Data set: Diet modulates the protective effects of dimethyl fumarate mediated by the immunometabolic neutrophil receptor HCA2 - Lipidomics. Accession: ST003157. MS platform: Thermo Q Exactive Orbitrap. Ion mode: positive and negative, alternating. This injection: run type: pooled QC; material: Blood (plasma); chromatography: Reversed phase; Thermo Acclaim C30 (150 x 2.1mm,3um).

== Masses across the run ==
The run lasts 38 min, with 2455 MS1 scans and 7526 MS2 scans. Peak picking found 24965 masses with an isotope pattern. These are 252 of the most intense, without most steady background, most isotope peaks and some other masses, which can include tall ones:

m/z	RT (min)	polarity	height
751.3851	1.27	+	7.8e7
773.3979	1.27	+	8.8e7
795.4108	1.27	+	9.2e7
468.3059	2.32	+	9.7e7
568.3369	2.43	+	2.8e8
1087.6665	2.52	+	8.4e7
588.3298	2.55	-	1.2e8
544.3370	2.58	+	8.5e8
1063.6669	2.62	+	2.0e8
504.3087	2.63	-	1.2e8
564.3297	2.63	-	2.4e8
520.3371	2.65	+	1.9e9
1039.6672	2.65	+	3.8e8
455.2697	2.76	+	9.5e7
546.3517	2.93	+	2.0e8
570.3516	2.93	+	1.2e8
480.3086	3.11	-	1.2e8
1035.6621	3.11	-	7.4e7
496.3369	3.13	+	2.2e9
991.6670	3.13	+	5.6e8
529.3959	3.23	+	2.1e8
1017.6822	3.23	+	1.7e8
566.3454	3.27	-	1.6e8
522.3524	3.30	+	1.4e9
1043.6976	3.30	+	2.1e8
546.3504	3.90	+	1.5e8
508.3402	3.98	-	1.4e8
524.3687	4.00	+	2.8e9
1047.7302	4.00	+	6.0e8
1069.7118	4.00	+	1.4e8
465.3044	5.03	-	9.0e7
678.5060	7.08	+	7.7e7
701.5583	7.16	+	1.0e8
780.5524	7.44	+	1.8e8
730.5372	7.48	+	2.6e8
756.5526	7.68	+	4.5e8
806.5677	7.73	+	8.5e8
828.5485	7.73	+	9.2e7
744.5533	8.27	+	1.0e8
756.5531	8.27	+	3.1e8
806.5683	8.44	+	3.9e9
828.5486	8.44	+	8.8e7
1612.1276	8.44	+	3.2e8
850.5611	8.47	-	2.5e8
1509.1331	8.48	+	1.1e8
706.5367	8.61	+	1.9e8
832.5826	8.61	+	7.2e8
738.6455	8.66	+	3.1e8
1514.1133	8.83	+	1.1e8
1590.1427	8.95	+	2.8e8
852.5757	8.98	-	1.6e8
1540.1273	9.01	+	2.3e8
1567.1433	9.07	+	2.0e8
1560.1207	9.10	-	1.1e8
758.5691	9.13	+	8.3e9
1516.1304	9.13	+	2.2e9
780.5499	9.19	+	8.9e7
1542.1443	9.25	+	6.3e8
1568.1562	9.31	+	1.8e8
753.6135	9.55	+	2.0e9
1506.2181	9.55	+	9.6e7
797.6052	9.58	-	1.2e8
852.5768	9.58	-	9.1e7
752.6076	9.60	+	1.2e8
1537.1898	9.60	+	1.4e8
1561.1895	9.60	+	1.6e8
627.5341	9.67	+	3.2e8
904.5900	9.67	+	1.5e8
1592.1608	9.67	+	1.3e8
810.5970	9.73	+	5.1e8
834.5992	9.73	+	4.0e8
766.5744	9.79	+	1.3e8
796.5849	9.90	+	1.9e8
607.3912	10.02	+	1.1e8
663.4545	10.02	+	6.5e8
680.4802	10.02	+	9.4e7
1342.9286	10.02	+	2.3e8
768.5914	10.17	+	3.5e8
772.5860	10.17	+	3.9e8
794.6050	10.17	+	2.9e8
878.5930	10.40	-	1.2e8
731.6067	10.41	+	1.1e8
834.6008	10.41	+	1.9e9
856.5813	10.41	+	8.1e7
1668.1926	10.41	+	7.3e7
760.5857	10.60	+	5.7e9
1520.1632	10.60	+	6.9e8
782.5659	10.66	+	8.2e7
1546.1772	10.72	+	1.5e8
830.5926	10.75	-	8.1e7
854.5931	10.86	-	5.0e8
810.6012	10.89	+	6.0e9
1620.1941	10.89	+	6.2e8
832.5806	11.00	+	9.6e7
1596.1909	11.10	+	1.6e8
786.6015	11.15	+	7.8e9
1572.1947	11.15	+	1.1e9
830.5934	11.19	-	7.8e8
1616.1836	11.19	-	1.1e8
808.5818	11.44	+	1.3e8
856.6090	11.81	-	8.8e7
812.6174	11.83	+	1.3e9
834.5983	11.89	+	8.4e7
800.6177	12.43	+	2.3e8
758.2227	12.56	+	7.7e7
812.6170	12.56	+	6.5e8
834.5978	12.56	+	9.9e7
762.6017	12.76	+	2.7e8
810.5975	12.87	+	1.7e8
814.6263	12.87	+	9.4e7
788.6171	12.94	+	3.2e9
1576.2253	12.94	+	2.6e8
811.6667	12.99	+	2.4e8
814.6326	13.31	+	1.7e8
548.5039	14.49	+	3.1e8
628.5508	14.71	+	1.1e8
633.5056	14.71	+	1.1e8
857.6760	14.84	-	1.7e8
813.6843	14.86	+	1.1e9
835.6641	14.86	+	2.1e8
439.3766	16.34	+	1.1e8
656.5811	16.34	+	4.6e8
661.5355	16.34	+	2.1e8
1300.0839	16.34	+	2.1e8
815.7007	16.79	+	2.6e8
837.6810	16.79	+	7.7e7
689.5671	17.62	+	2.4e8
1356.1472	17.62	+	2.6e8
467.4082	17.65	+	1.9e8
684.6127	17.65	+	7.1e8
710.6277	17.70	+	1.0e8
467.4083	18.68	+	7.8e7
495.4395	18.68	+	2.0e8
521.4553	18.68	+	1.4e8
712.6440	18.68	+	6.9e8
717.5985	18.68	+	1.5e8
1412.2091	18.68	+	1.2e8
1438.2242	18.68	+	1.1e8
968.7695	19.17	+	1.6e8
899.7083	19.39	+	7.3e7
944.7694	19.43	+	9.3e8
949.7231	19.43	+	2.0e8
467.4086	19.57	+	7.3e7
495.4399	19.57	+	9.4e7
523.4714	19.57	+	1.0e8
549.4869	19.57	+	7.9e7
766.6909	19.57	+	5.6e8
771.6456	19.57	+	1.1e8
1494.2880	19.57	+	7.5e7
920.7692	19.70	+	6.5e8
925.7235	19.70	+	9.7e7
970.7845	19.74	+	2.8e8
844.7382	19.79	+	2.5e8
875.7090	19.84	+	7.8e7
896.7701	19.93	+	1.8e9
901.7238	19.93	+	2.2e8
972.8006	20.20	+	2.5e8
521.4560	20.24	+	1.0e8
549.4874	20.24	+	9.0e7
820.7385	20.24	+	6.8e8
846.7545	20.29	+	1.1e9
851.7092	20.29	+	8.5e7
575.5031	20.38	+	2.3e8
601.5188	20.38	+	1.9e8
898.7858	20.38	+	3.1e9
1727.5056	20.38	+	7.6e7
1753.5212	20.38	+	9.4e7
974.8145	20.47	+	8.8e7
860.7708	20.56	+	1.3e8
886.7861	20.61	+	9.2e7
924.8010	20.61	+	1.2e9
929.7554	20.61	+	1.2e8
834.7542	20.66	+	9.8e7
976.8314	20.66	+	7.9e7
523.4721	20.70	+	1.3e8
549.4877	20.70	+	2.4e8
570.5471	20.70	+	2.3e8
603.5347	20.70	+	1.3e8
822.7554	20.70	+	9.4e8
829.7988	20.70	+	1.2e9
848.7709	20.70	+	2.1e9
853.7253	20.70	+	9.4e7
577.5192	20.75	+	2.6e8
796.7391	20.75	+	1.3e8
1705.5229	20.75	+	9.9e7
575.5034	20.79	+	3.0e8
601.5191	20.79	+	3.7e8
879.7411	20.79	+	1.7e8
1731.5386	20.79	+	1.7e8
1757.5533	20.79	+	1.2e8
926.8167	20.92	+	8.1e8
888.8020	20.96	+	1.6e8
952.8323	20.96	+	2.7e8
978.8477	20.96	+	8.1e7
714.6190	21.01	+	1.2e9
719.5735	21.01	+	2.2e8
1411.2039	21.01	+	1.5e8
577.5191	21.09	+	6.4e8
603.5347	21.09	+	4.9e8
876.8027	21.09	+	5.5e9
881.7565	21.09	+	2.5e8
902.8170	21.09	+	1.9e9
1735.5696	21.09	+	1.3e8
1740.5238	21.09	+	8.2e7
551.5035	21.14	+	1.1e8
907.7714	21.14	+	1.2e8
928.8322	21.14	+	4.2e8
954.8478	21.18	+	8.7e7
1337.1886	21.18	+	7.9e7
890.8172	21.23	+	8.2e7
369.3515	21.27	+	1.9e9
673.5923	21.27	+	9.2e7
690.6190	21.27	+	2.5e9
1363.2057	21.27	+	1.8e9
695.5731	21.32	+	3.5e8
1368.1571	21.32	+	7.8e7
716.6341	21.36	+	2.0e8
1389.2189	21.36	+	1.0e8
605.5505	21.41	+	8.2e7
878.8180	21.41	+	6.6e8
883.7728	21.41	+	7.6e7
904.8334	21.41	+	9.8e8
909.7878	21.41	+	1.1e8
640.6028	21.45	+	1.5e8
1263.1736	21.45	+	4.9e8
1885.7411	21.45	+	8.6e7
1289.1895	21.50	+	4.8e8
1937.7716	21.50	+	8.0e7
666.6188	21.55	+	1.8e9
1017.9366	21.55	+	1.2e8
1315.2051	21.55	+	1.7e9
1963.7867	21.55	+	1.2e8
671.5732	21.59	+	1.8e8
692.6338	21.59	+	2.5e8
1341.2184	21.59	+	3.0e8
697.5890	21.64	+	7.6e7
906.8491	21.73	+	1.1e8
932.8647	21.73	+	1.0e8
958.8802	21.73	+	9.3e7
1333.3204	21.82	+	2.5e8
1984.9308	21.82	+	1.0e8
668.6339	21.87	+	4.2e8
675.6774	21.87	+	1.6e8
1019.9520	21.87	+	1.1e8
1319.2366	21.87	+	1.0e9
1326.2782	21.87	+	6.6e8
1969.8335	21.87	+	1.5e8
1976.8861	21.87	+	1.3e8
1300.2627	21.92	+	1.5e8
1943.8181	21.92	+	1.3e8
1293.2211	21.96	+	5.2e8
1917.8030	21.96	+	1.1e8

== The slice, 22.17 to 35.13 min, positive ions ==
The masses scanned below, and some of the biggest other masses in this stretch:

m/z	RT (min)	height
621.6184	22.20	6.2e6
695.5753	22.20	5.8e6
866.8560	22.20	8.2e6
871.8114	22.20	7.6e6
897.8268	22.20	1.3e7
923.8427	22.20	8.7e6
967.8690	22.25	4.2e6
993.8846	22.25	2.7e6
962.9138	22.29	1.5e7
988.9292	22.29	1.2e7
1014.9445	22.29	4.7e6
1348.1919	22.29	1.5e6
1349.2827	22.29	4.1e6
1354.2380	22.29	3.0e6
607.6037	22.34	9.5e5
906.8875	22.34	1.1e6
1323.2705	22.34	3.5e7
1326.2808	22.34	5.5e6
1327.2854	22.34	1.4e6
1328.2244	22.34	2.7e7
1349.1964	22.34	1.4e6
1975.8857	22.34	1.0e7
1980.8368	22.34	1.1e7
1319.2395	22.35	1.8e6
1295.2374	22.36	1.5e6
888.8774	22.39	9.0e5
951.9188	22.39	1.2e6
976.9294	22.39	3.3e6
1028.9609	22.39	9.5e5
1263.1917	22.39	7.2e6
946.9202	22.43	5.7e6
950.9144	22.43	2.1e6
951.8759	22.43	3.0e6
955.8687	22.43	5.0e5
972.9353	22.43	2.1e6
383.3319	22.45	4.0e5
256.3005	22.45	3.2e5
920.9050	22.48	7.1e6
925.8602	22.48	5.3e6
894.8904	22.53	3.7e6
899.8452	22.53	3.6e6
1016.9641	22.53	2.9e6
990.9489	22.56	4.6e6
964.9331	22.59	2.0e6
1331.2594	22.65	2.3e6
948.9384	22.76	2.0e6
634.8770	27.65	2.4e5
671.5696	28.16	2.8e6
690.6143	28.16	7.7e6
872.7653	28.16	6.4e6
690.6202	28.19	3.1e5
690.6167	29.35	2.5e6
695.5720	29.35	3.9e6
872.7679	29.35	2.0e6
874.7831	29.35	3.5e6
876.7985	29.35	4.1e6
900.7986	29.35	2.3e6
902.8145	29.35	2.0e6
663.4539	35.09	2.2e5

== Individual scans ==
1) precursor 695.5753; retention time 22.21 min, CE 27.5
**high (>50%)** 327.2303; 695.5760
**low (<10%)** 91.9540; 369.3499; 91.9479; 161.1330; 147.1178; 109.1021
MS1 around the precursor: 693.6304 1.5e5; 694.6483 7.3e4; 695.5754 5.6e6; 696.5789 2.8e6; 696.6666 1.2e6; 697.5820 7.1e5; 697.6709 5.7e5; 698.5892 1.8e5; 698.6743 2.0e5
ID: Lipid CE 20:4 (C47H76O2, [M+Na]+); chains and positions are not fixed.
Peak assignments: 147.1178 = C11H15+ | 161.1330 = C12H17+ | 327.2303 = C20H32NaO2+ | 695.5760 = precursor

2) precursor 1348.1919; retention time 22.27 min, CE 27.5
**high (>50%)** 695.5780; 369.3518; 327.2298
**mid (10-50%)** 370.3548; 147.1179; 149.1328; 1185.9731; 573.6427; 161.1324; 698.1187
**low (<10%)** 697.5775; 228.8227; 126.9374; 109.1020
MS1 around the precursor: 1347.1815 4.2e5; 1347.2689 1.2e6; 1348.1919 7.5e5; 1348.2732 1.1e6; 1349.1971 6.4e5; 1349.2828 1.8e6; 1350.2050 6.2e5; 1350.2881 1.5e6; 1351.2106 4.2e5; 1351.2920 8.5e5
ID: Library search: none. No formula scored well. Small ions: 149.1328 C11H17+, 147.1179 C11H15+, 109.1020 C8H13+. The spectrum may be mixed.

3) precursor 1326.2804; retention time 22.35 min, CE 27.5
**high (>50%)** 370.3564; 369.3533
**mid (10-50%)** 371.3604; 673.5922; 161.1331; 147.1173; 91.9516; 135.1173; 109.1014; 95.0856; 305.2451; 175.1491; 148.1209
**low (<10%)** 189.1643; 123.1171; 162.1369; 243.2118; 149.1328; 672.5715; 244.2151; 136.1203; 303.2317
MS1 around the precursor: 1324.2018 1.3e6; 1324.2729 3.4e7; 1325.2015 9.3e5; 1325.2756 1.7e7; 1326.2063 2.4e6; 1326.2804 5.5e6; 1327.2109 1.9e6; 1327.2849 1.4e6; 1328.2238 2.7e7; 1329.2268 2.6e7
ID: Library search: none. No formula scored well. Small ions: 161.1331 C12H17+, 149.1328 C11H17+, 147.1173 C11H15+, 135.1173 C10H15+, 123.1171 C9H15+, 109.1014 C8H13+, 95.0856 C7H11+.

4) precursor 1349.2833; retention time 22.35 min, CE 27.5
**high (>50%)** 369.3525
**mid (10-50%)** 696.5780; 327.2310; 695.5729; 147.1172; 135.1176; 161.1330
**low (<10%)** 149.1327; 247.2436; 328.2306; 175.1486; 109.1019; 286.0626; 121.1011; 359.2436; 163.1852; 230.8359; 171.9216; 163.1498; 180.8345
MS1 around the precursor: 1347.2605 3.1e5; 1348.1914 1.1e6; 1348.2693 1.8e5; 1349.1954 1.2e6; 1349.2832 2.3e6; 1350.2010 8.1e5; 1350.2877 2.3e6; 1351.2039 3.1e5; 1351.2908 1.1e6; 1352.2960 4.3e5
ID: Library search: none. No formula scored well. Small ions: 163.1498 C12H19+, 161.1330 C12H17+, 149.1327 C11H17+, 147.1172 C11H15+, 135.1176 C10H15+, 121.1011 C9H13+, 109.1019 C8H13+.

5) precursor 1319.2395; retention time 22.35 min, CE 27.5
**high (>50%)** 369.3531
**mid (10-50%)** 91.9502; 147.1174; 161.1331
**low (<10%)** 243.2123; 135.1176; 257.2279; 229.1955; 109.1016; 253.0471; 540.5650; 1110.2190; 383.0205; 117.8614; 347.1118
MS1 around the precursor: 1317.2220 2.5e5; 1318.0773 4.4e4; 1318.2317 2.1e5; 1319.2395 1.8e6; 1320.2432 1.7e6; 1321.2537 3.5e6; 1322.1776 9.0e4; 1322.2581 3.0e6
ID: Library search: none. No formula scored well. Small ions: 161.1331 C12H17+, 147.1174 C11H15+, 135.1176 C10H15+, 109.1016 C8H13+.

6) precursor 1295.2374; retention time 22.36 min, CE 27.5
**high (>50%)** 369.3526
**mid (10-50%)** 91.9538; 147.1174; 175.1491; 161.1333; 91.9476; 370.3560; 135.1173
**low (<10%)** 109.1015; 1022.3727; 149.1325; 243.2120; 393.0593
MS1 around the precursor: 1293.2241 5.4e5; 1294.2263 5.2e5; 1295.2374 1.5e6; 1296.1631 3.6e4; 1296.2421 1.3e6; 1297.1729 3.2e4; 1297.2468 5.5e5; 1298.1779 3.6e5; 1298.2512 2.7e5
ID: Likely CCCCCCCCCCCCCCCCC(=O)OC1CCC2(C)C(=CCC3C2CCC2(C)C(C(C)CCCC(C)C)CCC32)C1 or a close isomer (C44H78O2, [2M+NH4]+). Another ion of the same compound would help confirm this.
Peak assignments: 109.1015 = C8H13+ | 135.1173 = C10H15+ | 147.1174 = C11H15+ | 149.1325 = C11H17+ | 161.1333 = C12H17+ | 175.1491 = C13H19+ | 243.2120 = C18H27+ | 369.3526 = C27H45+

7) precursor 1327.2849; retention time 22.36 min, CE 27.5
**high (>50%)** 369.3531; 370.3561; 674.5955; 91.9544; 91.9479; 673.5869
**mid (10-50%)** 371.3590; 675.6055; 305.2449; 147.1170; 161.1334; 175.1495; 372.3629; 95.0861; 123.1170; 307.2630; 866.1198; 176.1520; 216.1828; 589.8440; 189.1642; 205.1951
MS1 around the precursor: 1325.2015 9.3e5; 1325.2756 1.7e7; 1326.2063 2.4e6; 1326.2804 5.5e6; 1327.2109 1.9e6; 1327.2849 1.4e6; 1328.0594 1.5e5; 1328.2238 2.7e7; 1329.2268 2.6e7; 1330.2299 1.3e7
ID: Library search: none. No formula scored well. Small ions: 161.1334 C12H17+, 147.1170 C11H15+, 123.1170 C9H15+, 95.0861 C7H11+. The spectrum may be mixed.

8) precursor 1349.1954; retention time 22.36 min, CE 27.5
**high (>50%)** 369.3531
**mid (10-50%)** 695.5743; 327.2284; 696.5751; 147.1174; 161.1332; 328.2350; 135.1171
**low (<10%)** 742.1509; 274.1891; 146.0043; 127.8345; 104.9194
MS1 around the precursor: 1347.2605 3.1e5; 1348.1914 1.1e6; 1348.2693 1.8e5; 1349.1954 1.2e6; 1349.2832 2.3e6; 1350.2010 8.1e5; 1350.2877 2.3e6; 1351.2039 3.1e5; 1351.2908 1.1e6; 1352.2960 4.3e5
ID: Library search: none. No formula scored well. Small ions: 161.1332 C12H17+, 147.1174 C11H15+, 135.1171 C10H15+. The spectrum may be mixed.

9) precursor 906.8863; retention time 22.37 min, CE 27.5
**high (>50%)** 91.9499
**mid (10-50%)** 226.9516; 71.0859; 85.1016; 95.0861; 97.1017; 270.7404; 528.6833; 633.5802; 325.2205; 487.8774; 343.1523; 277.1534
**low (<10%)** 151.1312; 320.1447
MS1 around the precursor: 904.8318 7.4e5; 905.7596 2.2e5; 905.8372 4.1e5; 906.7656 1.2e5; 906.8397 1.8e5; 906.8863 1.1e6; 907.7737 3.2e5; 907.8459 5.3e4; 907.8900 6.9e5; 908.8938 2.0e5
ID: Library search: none. No formula scored well. Small ions: 97.1017 C7H13+, 95.0861 C7H11+, 85.1016 C6H13+, 71.0859 C5H11+.

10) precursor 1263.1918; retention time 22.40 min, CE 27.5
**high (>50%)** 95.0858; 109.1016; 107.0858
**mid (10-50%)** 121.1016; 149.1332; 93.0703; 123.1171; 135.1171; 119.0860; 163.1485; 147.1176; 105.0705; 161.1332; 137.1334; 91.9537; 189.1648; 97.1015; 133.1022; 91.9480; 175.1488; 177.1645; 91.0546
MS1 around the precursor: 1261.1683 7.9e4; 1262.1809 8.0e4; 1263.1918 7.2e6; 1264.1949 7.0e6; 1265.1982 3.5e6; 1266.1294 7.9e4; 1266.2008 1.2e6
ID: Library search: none. No formula scored well. Small ions: 163.1485 C12H19+, 161.1332 C12H17+, 149.1332 C11H17+, 147.1176 C11H15+, 137.1334 C10H17+, 135.1171 C10H15+, 133.1022 C10H13+, 123.1171 C9H15+, 121.1016 C9H13+, 119.0860 C9H11+, 109.1016 C8H13+, 107.0858 C8H11+, 105.0705 C8H9+, 97.1015 C7H13+, 95.0858 C7H11+, 93.0703 C7H9+, 91.0546 C7H7+.

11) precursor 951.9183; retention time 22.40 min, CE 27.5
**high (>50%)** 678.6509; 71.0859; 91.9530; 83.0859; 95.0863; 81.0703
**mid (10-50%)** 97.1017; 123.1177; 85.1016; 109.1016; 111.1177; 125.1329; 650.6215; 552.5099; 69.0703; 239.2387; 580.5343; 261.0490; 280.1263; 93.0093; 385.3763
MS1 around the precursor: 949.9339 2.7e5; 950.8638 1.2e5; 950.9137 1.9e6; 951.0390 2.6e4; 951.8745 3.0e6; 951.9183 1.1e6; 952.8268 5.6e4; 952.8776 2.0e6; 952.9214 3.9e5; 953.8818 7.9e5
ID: Best ion formula, uncertain: C60H120NO6+. What was isolated is the M+1 isotope of that ion. The spectrum may be mixed.

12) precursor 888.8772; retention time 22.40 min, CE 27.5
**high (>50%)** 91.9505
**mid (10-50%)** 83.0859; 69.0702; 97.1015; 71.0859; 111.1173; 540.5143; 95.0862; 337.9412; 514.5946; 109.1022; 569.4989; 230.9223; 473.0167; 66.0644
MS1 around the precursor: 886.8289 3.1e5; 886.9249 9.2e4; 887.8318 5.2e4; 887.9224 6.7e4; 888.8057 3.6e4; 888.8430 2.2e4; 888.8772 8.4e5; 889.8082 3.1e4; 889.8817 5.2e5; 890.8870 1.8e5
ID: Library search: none. No formula scored well. Small ions: 111.1173 C8H15+, 109.1022 C8H13+, 97.1015 C7H13+, 95.0862 C7H11+, 83.0859 C6H11+, 71.0859 C5H11+, 69.0702 C5H9+.

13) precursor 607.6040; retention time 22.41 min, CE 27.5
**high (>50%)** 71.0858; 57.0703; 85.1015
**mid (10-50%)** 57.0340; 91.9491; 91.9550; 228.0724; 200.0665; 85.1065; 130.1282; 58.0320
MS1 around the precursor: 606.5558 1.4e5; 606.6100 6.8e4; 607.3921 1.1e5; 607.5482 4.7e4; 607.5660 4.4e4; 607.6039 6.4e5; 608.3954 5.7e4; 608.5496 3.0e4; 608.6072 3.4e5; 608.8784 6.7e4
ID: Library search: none. Tentative formulas, best first: C40H79O3+ 0.53. If right, neutral C40H78O3, [M+H]+. Assuming C40H79O3+: assigned product ions: 85.1015 C6H13+, 71.0858 C5H11+, 57.0703 C4H9+, 57.0340 C3H5O+.

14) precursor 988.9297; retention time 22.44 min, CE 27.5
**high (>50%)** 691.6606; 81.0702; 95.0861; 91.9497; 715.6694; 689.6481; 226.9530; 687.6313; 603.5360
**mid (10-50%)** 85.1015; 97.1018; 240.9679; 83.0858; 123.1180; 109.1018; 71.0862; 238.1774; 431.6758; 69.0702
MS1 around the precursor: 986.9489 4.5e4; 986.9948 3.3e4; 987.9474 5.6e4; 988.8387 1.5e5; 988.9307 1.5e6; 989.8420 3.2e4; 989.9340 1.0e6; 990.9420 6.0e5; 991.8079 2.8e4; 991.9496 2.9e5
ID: The ion is C63H122NO6+. Likely class: Glycerolipids. A better scan would help confirm this.
Peak assignments: 69.0702 = C5H9+ | 71.0862 = C5H11+ | 81.0702 = C6H9+ | 83.0858 = C6H11+ | 85.1015 = C6H13+ | 95.0861 = C7H11+ | 97.1018 = C7H13+ | 109.1018 = C8H13+ | 123.1180 = C9H15+ | 603.5360 = C39H71O4+ | 687.6313 = C45H83O4+ | 689.6481 = C45H85O4+ | 691.6606 = C45H87O4+

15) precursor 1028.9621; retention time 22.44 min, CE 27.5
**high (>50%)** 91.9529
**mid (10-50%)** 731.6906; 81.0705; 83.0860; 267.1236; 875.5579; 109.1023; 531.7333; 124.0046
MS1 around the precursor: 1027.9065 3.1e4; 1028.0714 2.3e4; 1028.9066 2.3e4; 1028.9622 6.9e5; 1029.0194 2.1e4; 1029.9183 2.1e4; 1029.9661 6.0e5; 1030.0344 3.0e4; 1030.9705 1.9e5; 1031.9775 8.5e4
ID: The ion is C66H126NO6+. A better scan would help confirm this. Much of the strong signal is not assigned to this ion.

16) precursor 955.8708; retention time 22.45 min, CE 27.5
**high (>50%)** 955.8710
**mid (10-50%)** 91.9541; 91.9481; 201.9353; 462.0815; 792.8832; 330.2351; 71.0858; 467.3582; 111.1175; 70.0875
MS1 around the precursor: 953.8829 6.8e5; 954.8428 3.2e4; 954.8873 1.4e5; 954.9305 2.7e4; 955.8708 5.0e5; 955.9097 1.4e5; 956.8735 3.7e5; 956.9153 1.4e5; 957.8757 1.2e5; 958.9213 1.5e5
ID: Best ion formula, uncertain: C60H116NaO6+. Another ion of the same compound would help confirm this.

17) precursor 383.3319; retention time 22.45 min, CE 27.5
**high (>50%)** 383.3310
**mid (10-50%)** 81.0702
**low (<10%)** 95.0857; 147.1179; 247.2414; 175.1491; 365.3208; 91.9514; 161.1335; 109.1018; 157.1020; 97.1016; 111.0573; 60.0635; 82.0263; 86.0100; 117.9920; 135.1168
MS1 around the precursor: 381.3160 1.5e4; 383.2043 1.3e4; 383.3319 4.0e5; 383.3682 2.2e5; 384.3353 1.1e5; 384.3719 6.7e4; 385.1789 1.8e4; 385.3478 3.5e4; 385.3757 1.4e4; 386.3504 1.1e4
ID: The ion is C27H43O+. Likely class: Steroids and steroid derivatives.
Peak assignments: 81.0702 = C6H9+ | 95.0857 = C7H11+ | 97.1016 = C7H13+ | 109.1018 = C8H13+ | 135.1168 = C10H15+ | 147.1179 = C11H15+ | 157.1020 = C12H13+ | 161.1335 = C12H17+ | 175.1491 = C13H19+ | 247.2414 = C18H31+ | 365.3208 = C27H41+ (H2O lost) | 383.3310 = precursor

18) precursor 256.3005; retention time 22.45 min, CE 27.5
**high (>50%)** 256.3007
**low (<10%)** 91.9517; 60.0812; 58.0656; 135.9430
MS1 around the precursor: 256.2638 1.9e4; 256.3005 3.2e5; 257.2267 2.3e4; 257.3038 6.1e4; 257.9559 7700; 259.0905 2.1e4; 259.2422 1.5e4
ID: The ion is C17H38N+.

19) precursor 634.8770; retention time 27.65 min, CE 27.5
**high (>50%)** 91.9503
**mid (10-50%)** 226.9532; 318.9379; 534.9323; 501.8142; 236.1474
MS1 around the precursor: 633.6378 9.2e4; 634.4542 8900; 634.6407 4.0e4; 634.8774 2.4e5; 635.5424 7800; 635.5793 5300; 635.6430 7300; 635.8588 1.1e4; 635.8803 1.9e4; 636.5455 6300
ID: Likely salt cluster ion.

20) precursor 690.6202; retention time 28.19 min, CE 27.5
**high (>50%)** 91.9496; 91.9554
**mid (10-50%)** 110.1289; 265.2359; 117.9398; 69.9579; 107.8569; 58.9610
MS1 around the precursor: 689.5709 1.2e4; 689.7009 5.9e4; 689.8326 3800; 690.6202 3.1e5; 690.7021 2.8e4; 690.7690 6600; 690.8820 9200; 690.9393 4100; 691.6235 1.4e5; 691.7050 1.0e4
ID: Likely inorganic or metal-containing ion.

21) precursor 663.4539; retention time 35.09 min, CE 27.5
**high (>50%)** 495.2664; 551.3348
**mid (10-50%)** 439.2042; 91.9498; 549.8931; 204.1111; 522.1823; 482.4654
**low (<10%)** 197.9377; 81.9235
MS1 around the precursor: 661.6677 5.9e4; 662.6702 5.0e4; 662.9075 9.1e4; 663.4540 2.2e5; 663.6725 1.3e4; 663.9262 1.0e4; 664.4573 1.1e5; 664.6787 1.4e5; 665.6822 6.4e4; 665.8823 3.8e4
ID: [M+H]+ of C42H63O4P, probably Tris(2,4-di-tert-butylphenyl)phosphate, CC(C)(C)c1ccc(OP(=O)(Oc2ccc(C(C)(C)C)cc2C(C)(C)C)Oc2ccc(C(C)(C)C)cc2C(C)(C)C)c(C(C)(C)C)c1. A better scan would help confirm this.
Peak assignments: 439.2042 = C26H32O4P+ | 495.2664 = C30H40O4P+
Ranked candidates for C42H63O4P [M+H]+: Tris(2,4-di-tert-butylphenyl)phosphate, CC(C)(C)c1ccc(OP(=O)(Oc2ccc(C(C)(C)C)cc2C(C)(C)C)Oc2ccc(C(C)(C)C)cc2C(C)(C)C)c(C(C)(C)C)c1 0.74 | tris(3,5-ditert-butylphenyl) phosphate, CC(C)(C)c1cc(OP(=O)(Oc2cc(C(C)(C)C)cc(C(C)(C)C)c2)Oc2cc(C(C)(C)C)cc(C(C)(C)C)c2)cc(C(C)(C)C)c1 0.04 | other 0.22

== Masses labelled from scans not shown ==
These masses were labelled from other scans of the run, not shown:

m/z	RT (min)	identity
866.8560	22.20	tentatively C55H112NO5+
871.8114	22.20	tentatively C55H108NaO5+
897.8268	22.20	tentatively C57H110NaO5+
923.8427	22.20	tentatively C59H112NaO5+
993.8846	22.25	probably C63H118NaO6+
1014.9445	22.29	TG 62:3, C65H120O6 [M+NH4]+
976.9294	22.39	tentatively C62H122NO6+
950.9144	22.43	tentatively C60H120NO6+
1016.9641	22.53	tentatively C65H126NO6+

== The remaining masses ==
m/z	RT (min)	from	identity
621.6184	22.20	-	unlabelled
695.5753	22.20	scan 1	CE 20:4, C47H76O2 [M+Na]+
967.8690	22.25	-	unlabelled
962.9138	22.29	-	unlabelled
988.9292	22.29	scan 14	probably C63H122NO6+
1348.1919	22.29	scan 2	unlabelled
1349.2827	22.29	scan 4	unlabelled
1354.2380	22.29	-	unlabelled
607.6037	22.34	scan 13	unlabelled
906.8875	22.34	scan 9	unlabelled
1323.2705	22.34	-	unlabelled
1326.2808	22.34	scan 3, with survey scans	probably an isotope peak of 1323.2705
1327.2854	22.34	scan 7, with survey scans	probably an isotope peak of 1323.2705
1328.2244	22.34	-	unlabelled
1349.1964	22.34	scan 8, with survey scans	probably an isotope peak of 1348.1919
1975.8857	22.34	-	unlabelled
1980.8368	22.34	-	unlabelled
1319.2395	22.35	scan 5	unlabelled
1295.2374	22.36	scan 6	likely CCCCCCCCCCCCCCCCC(=O)OC1CCC2(C)C(=CCC3C2CCC2(C)C(C(C)CCCC(C)C)CCC32)C1 or an isomer, C44H78O2 [2M+NH4]+, often an added standard
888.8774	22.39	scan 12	unlabelled
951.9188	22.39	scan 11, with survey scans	probably an isotope peak of 950.9144
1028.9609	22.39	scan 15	probably C66H126NO6+ (the spectrum may be mixed)
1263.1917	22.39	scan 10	unlabelled
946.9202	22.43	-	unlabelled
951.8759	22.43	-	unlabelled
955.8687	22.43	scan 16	tentatively C60H116NaO6+
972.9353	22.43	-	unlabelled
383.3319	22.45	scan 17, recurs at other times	C27H43O+ (perhaps background, or a peak's tail)
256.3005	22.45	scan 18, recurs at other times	probably C17H38N+ (perhaps background, or a peak's tail)
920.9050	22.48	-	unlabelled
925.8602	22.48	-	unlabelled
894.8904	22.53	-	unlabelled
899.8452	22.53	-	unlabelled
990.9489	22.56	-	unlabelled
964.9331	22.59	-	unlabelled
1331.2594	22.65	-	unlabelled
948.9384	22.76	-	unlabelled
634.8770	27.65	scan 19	probably a salt cluster ion
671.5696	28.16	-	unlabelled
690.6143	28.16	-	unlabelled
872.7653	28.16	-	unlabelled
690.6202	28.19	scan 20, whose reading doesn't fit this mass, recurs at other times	unlabelled (perhaps background, or a peak's tail)
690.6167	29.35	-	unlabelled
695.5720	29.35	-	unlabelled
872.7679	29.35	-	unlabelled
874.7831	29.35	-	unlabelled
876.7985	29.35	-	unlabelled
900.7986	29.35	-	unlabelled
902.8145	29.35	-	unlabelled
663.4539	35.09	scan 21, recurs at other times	likely Tris(2,4-di-tert-butylphenyl)phosphate, C42H63O4P [M+H]+, usually a lab contaminant (perhaps background, or a peak's tail)